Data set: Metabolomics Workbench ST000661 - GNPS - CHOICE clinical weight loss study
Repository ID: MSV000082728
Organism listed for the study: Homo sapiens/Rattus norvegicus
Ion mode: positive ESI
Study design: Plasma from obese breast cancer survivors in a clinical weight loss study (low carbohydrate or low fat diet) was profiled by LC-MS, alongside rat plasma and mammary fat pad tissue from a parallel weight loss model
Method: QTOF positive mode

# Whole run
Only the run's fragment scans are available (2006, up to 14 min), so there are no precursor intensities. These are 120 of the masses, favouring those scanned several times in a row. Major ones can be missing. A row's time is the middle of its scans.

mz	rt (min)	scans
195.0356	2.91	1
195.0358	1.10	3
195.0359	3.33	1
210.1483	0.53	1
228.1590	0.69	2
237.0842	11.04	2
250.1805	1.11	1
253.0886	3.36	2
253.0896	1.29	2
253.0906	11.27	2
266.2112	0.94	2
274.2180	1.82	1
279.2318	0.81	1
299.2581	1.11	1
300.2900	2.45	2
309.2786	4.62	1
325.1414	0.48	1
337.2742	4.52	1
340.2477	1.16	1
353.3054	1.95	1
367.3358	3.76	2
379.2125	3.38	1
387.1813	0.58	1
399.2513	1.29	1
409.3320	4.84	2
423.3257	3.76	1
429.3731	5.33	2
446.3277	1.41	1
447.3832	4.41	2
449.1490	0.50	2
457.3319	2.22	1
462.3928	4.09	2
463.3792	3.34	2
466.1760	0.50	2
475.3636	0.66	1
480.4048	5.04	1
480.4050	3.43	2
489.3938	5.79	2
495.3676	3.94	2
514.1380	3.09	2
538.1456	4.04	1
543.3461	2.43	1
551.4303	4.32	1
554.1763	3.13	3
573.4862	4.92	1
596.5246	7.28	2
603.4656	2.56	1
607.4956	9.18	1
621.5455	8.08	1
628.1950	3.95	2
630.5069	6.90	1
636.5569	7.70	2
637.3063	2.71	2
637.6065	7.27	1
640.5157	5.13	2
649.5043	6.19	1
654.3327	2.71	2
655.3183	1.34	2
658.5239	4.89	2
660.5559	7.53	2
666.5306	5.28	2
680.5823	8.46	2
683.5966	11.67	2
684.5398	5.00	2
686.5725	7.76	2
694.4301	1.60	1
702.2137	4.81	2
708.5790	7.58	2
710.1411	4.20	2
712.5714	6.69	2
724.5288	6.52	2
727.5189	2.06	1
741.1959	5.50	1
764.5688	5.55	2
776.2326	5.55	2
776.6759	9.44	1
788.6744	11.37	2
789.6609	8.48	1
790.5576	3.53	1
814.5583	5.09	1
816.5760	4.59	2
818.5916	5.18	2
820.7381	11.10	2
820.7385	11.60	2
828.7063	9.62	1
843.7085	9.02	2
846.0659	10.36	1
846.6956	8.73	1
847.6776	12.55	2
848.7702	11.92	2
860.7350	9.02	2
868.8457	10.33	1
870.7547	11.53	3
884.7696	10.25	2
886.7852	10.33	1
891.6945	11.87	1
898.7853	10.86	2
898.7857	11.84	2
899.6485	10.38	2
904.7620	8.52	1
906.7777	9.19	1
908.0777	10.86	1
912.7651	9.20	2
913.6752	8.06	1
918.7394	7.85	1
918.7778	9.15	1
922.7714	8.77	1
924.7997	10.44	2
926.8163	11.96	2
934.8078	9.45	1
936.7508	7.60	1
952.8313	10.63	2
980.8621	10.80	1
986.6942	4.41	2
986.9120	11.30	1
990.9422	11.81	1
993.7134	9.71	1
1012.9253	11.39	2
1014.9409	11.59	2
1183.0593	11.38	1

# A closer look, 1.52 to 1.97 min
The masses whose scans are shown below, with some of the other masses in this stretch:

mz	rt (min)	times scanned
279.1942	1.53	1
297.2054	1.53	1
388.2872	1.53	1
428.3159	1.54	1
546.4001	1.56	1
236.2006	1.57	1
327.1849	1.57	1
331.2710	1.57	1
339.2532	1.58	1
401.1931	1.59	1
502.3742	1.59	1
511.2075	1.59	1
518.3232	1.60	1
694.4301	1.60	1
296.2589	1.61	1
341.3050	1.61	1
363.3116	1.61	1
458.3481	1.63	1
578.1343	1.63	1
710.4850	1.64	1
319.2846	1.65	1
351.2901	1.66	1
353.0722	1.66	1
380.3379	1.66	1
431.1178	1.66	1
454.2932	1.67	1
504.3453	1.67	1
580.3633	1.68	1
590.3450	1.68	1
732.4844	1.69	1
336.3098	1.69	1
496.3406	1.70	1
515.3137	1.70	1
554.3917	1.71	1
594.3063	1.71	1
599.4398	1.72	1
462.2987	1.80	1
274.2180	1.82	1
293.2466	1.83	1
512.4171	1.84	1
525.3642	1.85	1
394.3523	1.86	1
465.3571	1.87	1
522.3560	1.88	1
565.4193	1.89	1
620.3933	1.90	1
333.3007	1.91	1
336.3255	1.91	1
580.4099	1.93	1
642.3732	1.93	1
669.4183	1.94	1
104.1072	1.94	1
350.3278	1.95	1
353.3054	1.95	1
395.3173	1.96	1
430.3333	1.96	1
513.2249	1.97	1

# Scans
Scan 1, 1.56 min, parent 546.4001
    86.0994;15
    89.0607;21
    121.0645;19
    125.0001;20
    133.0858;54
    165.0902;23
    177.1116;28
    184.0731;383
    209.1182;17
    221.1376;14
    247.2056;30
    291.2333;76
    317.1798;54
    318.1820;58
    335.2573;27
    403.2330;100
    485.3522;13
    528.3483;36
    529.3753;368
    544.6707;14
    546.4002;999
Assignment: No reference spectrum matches. No confident formula. Neutral losses: NH3 to 529.3753. Fragments with one fitting formula: 89.0607 C4H9O2+.

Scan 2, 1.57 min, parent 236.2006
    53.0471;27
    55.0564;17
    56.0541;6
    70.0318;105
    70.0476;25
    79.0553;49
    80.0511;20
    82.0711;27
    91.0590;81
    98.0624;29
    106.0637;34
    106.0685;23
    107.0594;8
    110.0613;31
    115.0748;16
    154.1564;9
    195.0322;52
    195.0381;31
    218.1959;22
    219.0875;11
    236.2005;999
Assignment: Ion formula probably C15H26NO+.

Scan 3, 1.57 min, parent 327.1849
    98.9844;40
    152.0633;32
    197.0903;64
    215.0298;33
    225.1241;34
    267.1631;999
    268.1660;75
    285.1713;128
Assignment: Likely metal adduct ion. Confidence 0.59.

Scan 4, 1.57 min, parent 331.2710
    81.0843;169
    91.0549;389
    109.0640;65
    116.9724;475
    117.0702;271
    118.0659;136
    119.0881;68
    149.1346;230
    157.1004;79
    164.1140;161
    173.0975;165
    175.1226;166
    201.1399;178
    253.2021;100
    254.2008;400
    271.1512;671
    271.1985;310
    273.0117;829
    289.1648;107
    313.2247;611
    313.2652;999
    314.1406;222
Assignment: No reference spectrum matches. No confident formula. Fragments with one fitting formula: 118.0659 C8H8N+, 117.0702 C9H9+, 91.0549 C7H7+. Often a marker: 91.0549 (benzyl or tropylium); isomers are possible.

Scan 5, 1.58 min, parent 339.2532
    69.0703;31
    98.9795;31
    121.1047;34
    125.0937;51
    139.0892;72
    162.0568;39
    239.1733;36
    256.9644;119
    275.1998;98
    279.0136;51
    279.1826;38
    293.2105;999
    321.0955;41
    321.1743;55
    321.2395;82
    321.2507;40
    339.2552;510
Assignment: Ion C20H35O4+, likely [M+H]+ of C20H34O4; structure open. Confidence 0.79.
Fragment ions:
- 339.2552 = C20H35O4+ precursor
- 293.2105 = C18H29O3+
- 275.1998 = C18H27O2+

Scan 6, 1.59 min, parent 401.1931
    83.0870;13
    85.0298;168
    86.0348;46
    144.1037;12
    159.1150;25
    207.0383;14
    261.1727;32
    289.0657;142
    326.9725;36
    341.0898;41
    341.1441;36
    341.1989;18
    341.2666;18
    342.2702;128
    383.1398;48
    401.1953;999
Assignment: Ion formula probably C21H30NaO6+.

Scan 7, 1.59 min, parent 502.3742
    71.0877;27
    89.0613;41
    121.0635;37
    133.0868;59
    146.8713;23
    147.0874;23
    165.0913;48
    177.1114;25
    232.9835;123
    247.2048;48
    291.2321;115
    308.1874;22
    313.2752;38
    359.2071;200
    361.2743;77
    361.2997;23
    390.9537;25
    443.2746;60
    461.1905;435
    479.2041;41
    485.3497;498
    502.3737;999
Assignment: [M+NH4]+ of C27H48O7; best candidate, uncertain: CCCCCCCCCc1ccc(OCCOCCOCCOCCOCCOCCO)cc1.

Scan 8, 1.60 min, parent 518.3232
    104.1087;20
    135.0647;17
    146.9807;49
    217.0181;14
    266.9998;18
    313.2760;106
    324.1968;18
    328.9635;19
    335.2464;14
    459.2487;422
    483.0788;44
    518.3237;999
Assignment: Tentatively the lipid LPC 16:0 (C24H50NO7P, [M+Na]+). Confidence 0.61.
Fragment ions:
- 518.3237 = C24H50NNaO7P+ precursor
- 459.2487 = C21H41NaO7P+
- 313.2760 = C19H37O3+

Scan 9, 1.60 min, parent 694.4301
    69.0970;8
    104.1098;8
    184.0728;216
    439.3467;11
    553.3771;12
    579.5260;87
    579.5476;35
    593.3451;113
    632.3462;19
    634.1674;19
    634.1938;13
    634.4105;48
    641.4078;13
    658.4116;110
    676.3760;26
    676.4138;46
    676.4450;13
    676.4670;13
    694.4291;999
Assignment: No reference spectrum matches. Ranked ion formulas (unconfirmed): C34H65NO11P+ 0.29. Neutral losses: 2 H2O to 658.4116, C2H4O2 to 634.4105.

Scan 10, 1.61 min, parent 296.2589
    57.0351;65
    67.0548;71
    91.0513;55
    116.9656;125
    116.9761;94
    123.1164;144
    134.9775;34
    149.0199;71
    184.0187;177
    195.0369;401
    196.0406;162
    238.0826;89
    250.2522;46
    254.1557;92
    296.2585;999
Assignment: Ion formula probably C18H34NO2+.

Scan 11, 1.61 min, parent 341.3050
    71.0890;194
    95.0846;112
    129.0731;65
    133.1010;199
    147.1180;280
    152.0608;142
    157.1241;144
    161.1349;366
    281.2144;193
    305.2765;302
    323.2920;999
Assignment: Ion formula probably C21H41O3+.

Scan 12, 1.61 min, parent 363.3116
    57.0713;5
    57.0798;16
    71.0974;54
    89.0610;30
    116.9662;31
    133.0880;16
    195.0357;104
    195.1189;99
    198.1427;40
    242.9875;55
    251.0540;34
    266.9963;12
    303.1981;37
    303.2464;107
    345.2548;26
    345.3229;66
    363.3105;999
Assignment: Ion formula probably C20H43O5+. A better scan would help confirm this.

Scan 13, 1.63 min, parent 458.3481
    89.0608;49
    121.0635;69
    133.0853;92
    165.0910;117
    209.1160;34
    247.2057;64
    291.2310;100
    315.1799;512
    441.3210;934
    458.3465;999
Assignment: Ion C25H48NO6+, likely [M+NH4]+ of C25H44O6; structure open. Confidence 0.99. Likely class: Benzene and substituted derivatives.
Fragment ions:
- 458.3465 = C25H48NO6+ precursor
- 441.3210 = C25H45O6+
- 315.1799 = C16H27O6+
- 247.2057 = C17H27O+
- 165.0910 = C10H13O2+
Possible structures for C25H44O6 [M+NH4]+ (probability):
- CCCCCCC(C)(C)c1ccc(OCCOCCOCCOCCOCCO)cc1: 50%
- CCCCCCCCCc1ccc(OCCOCCOCCOCCOCCO)cc1: 6%
- CCC(C)CCC(CC)c1ccc(OCCOCCOCCOCCOCCO)cc1: 4%
- CCCCCC(C)(CC)c1ccc(OCCOCCOCCOCCOCCO)cc1: 4%
- none of these: 36%

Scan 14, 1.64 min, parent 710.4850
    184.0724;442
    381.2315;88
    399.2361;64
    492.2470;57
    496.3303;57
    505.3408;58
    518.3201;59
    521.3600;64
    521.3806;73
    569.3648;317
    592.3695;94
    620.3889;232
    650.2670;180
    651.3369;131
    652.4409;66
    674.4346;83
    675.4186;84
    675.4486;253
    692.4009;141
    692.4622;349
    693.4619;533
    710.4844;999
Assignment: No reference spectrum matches. No confident formula. Neutral losses: NH3 to 693.4619, H2O + NH3 to 675.4486.

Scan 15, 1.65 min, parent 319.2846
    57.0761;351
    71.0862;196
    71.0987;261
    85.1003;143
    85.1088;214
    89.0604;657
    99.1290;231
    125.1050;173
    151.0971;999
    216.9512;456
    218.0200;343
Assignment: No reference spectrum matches. No confident formula. Fragments with one fitting formula: 89.0604 C4H9O2+, 71.0862 C5H11+. Often a marker: 89.0604 (polyethylene glycol unit); isomers are possible.

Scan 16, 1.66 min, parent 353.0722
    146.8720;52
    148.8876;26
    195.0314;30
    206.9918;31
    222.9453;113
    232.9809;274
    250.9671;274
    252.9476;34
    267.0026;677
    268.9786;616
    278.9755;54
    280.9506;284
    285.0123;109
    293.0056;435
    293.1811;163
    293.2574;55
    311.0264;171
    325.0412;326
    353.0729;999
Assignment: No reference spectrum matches. Ranked ion formulas (unconfirmed): C16H18ClN2O3S+ 0.15. Neutral losses: C2H4 to 325.0412, C3H6 to 311.0264.

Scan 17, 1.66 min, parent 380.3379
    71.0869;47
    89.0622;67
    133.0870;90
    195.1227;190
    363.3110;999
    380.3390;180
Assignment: [M+NH4]+ of C20H42O5; probably 3,6,9,12-Tetraoxatetracosan-1-ol, CCCCCCCCCCCCOCCOCCOCCOCCO or a near isomer. Confidence 0.75. Likely class: Organooxygen compounds.
Fragment ions:
- 380.3390 = C20H46NO5+ precursor
- 363.3110 = C20H43O5+
- 195.1227 = C8H19O5+

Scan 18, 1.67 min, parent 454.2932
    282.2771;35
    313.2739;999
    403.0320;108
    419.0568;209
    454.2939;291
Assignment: lysophosphatidylethanolamine; LPE 16:0; C21H44NO7P; [M+H]+.
Fragment ions:
- 454.2939 = C21H45NO7P+ precursor
- 313.2739 = C19H37O3+

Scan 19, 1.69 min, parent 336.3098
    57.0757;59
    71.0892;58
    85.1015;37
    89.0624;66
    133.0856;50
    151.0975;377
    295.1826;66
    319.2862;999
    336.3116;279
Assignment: Tentatively Triethylene Glycol Monododecyl Ether, CCCCCCCCCCCCOCCOCCOCCO or a related isomer (C18H38O4, [M+NH4]+). Confidence 0.65. Likely class: Organooxygen compounds.
Fragment ions:
- 336.3116 = C18H42NO4+ precursor
- 319.2862 = C18H39O4+
- 151.0975 = C6H15O4+

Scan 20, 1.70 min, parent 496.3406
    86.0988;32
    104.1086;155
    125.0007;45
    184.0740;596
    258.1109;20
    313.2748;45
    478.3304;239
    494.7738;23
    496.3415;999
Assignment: Lipid: LPC 16:0 (C24H50NO7P, [M+H]+). Branching and the place of the chain on the backbone are not determined.
Fragment ions:
- 496.3415 = C24H51NO7P+ precursor
- 478.3304 = C24H49NO6P+
- 313.2748 = C19H37O3+
- 184.0740 = C5H15NO4P+
- 125.0007 = C2H6O4P+

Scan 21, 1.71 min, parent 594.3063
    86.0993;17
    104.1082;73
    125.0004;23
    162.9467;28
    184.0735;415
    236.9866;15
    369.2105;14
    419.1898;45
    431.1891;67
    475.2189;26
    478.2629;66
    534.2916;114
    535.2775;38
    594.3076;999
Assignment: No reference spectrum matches. Ranked ion formulas (unconfirmed): C29H49NNaO8S+ 0.14. Fragments with one fitting formula: 104.1082 C5H14NO+. Often a marker: 104.1082 (choline); isomers are possible.

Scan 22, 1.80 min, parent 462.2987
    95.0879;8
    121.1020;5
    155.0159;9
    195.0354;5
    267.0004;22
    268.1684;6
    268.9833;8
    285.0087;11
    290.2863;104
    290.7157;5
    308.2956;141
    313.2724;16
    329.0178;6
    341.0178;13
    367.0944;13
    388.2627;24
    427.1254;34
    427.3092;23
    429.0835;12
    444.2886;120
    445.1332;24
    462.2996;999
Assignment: Ion formula probably C23H45NO6P+. Another ion of the same compound would help confirm this. Confidence 0.75.
Fragment ions:
- 462.2996 = C23H45NO6P+ precursor
- 444.2886 = C23H43NO5P+
- 388.2627 = C20H39NO4P+
- 308.2956 = C20H38NO+
- 290.2863 = C20H36N+
- 268.1684 = C11H27NO4P+

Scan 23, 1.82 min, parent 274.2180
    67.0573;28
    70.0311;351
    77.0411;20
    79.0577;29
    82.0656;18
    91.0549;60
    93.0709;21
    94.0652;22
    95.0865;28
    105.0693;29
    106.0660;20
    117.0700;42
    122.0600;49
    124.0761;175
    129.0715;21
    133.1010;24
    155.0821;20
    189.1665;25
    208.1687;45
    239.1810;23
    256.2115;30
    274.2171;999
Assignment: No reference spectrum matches. No confident formula. Fragments with one fitting formula: 133.1010 C10H13+, 117.0700 C9H9+, 106.0660 C7H8N+, 95.0865 C7H11+, 94.0652 C6H8N+, 93.0709 C7H9+, 91.0549 C7H7+, 82.0656 C5H8N+. Often a marker: 91.0549 (benzyl or tropylium); isomers are possible.

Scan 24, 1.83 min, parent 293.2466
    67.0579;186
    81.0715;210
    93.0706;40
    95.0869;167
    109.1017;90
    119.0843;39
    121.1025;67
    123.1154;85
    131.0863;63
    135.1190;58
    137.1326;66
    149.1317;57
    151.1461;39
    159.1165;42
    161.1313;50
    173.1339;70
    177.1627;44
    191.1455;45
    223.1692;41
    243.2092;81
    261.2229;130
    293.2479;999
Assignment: Ion formula probably C19H33O2+. A better scan would help confirm this.

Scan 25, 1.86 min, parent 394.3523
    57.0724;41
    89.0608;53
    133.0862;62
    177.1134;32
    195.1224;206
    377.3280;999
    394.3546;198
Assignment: Ion C21H48NO5+, likely [M+NH4]+ of C21H44O5; structure open. Confidence 0.92. Likely class: Organooxygen compounds.
Fragment ions:
- 394.3546 = C21H48NO5+ precursor
- 377.3280 = C21H45O5+
- 195.1224 = C8H19O5+
Possible structures for C21H44O5 [M+NH4]+ (probability):
- 2-[2-[2-(2-tridecoxyethoxy)ethoxy]ethoxy]ethanol, CCCCCCCCCCCCCOCCOCCOCCOCCO: 26%
- 2-[2-[2-[2-(11-methyldodecoxy)ethoxy]ethoxy]ethoxy]ethanol, CC(C)CCCCCCCCCCOCCOCCOCCOCCO: 3%
- none of these: 71%

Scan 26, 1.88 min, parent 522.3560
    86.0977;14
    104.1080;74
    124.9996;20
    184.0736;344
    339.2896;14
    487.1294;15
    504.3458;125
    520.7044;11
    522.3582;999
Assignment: [M+H]+ of LPC 18:1, C26H52NO7P (rule-based lipid annotation). Double-bond position and branching are not determined.
Fragment ions:
- 522.3582 = C26H53NO7P+ precursor
- 504.3458 = C26H51NO6P+
- 339.2896 = C21H39O3+
- 184.0736 = C5H15NO4P+
- 124.9996 = C2H6O4P+
- 104.1080 = C5H14NO+

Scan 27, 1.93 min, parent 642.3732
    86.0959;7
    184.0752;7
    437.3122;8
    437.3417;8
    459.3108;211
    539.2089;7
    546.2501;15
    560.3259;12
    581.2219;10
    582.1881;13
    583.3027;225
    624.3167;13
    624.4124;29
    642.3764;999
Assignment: Ion formula probably C31H58NNaO9P+.
Fragment ions:
- 642.3764 = C31H58NNaO9P+ precursor
- 583.3027 = C28H49NaO9P+

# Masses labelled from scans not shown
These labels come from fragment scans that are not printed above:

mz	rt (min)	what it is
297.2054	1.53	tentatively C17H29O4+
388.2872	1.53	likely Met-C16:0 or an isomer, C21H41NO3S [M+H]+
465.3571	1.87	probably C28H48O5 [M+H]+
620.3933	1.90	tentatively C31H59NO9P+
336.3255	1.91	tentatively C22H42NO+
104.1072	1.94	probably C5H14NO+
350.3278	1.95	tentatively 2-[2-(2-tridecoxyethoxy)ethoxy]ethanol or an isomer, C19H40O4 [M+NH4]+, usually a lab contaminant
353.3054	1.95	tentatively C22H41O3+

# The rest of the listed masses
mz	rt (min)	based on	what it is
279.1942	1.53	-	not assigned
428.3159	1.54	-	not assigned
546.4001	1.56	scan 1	not assigned
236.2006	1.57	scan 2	tentatively C15H26NO+
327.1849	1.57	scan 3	probably a metal adduct ion
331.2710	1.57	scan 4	not assigned
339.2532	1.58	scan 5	probably C20H34O4 [M+H]+
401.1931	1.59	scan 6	tentatively C21H30NaO6+
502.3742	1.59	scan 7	tentatively CCCCCCCCCc1ccc(OCCOCCOCCOCCOCCOCCO)cc1, C27H48O7 [M+NH4]+, usually a lab contaminant
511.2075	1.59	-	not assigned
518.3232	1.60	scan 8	tentatively LPC 16:0, C24H50NO7P [M+Na]+
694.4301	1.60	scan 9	not assigned
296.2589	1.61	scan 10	tentatively C18H34NO2+
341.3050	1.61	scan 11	tentatively C21H41O3+
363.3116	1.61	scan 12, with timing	probably [M+H]+ of the molecule that gives 380.3379 (likely 3,6,9,12-Tetraoxatetracosan-1-ol or an isomer), usually a lab contaminant
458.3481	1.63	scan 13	probably C25H44O6 [M+NH4]+
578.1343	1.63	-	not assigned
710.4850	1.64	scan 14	not assigned
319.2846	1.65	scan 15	not assigned
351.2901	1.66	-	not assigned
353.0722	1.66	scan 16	not assigned
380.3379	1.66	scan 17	likely 3,6,9,12-Tetraoxatetracosan-1-ol or an isomer, C20H42O5 [M+NH4]+, usually a lab contaminant
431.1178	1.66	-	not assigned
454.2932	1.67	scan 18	LPE 16:0, C21H44NO7P [M+H]+
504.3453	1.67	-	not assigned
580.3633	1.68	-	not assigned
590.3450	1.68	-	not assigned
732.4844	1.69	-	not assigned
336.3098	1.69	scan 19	tentatively Triethylene Glycol Monododecyl Ether or an isomer, C18H38O4 [M+NH4]+, usually a lab contaminant
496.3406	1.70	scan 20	LPC 16:0, C24H50NO7P [M+H]+
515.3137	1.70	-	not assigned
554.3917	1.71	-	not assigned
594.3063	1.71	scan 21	not assigned
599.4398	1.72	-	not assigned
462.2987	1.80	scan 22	tentatively C23H45NO6P+
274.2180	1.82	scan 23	not assigned
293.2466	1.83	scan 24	tentatively C19H33O2+
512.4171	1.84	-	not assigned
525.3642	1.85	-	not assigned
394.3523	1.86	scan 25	probably C21H44O5 [M+NH4]+
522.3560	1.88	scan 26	LPC 18:1, C26H52NO7P [M+H]+
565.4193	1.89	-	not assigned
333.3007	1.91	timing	probably [M+H]+ of the molecule that gives 350.3278 (tentatively 2-[2-(2-tridecoxyethoxy)ethoxy]ethanol or an isomer), usually a lab contaminant
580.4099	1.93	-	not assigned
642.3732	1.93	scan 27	tentatively C31H58NNaO9P+
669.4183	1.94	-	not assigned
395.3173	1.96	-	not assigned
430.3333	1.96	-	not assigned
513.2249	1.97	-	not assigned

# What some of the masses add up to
- At 1.66 min, 2 masses probably come from one molecule, likely 3,6,9,12-Tetraoxatetracosan-1-ol or an isomer (C20H42O5), usually a lab contaminant: 380.3379 [M+NH4]+ and 363.3116 [M+H]+.
- At 1.95 min, 2 masses probably come from one molecule, tentatively 2-[2-(2-tridecoxyethoxy)ethoxy]ethanol or an isomer (C19H40O4), usually a lab contaminant: 350.3278 [M+NH4]+ and 333.3007 [M+H]+.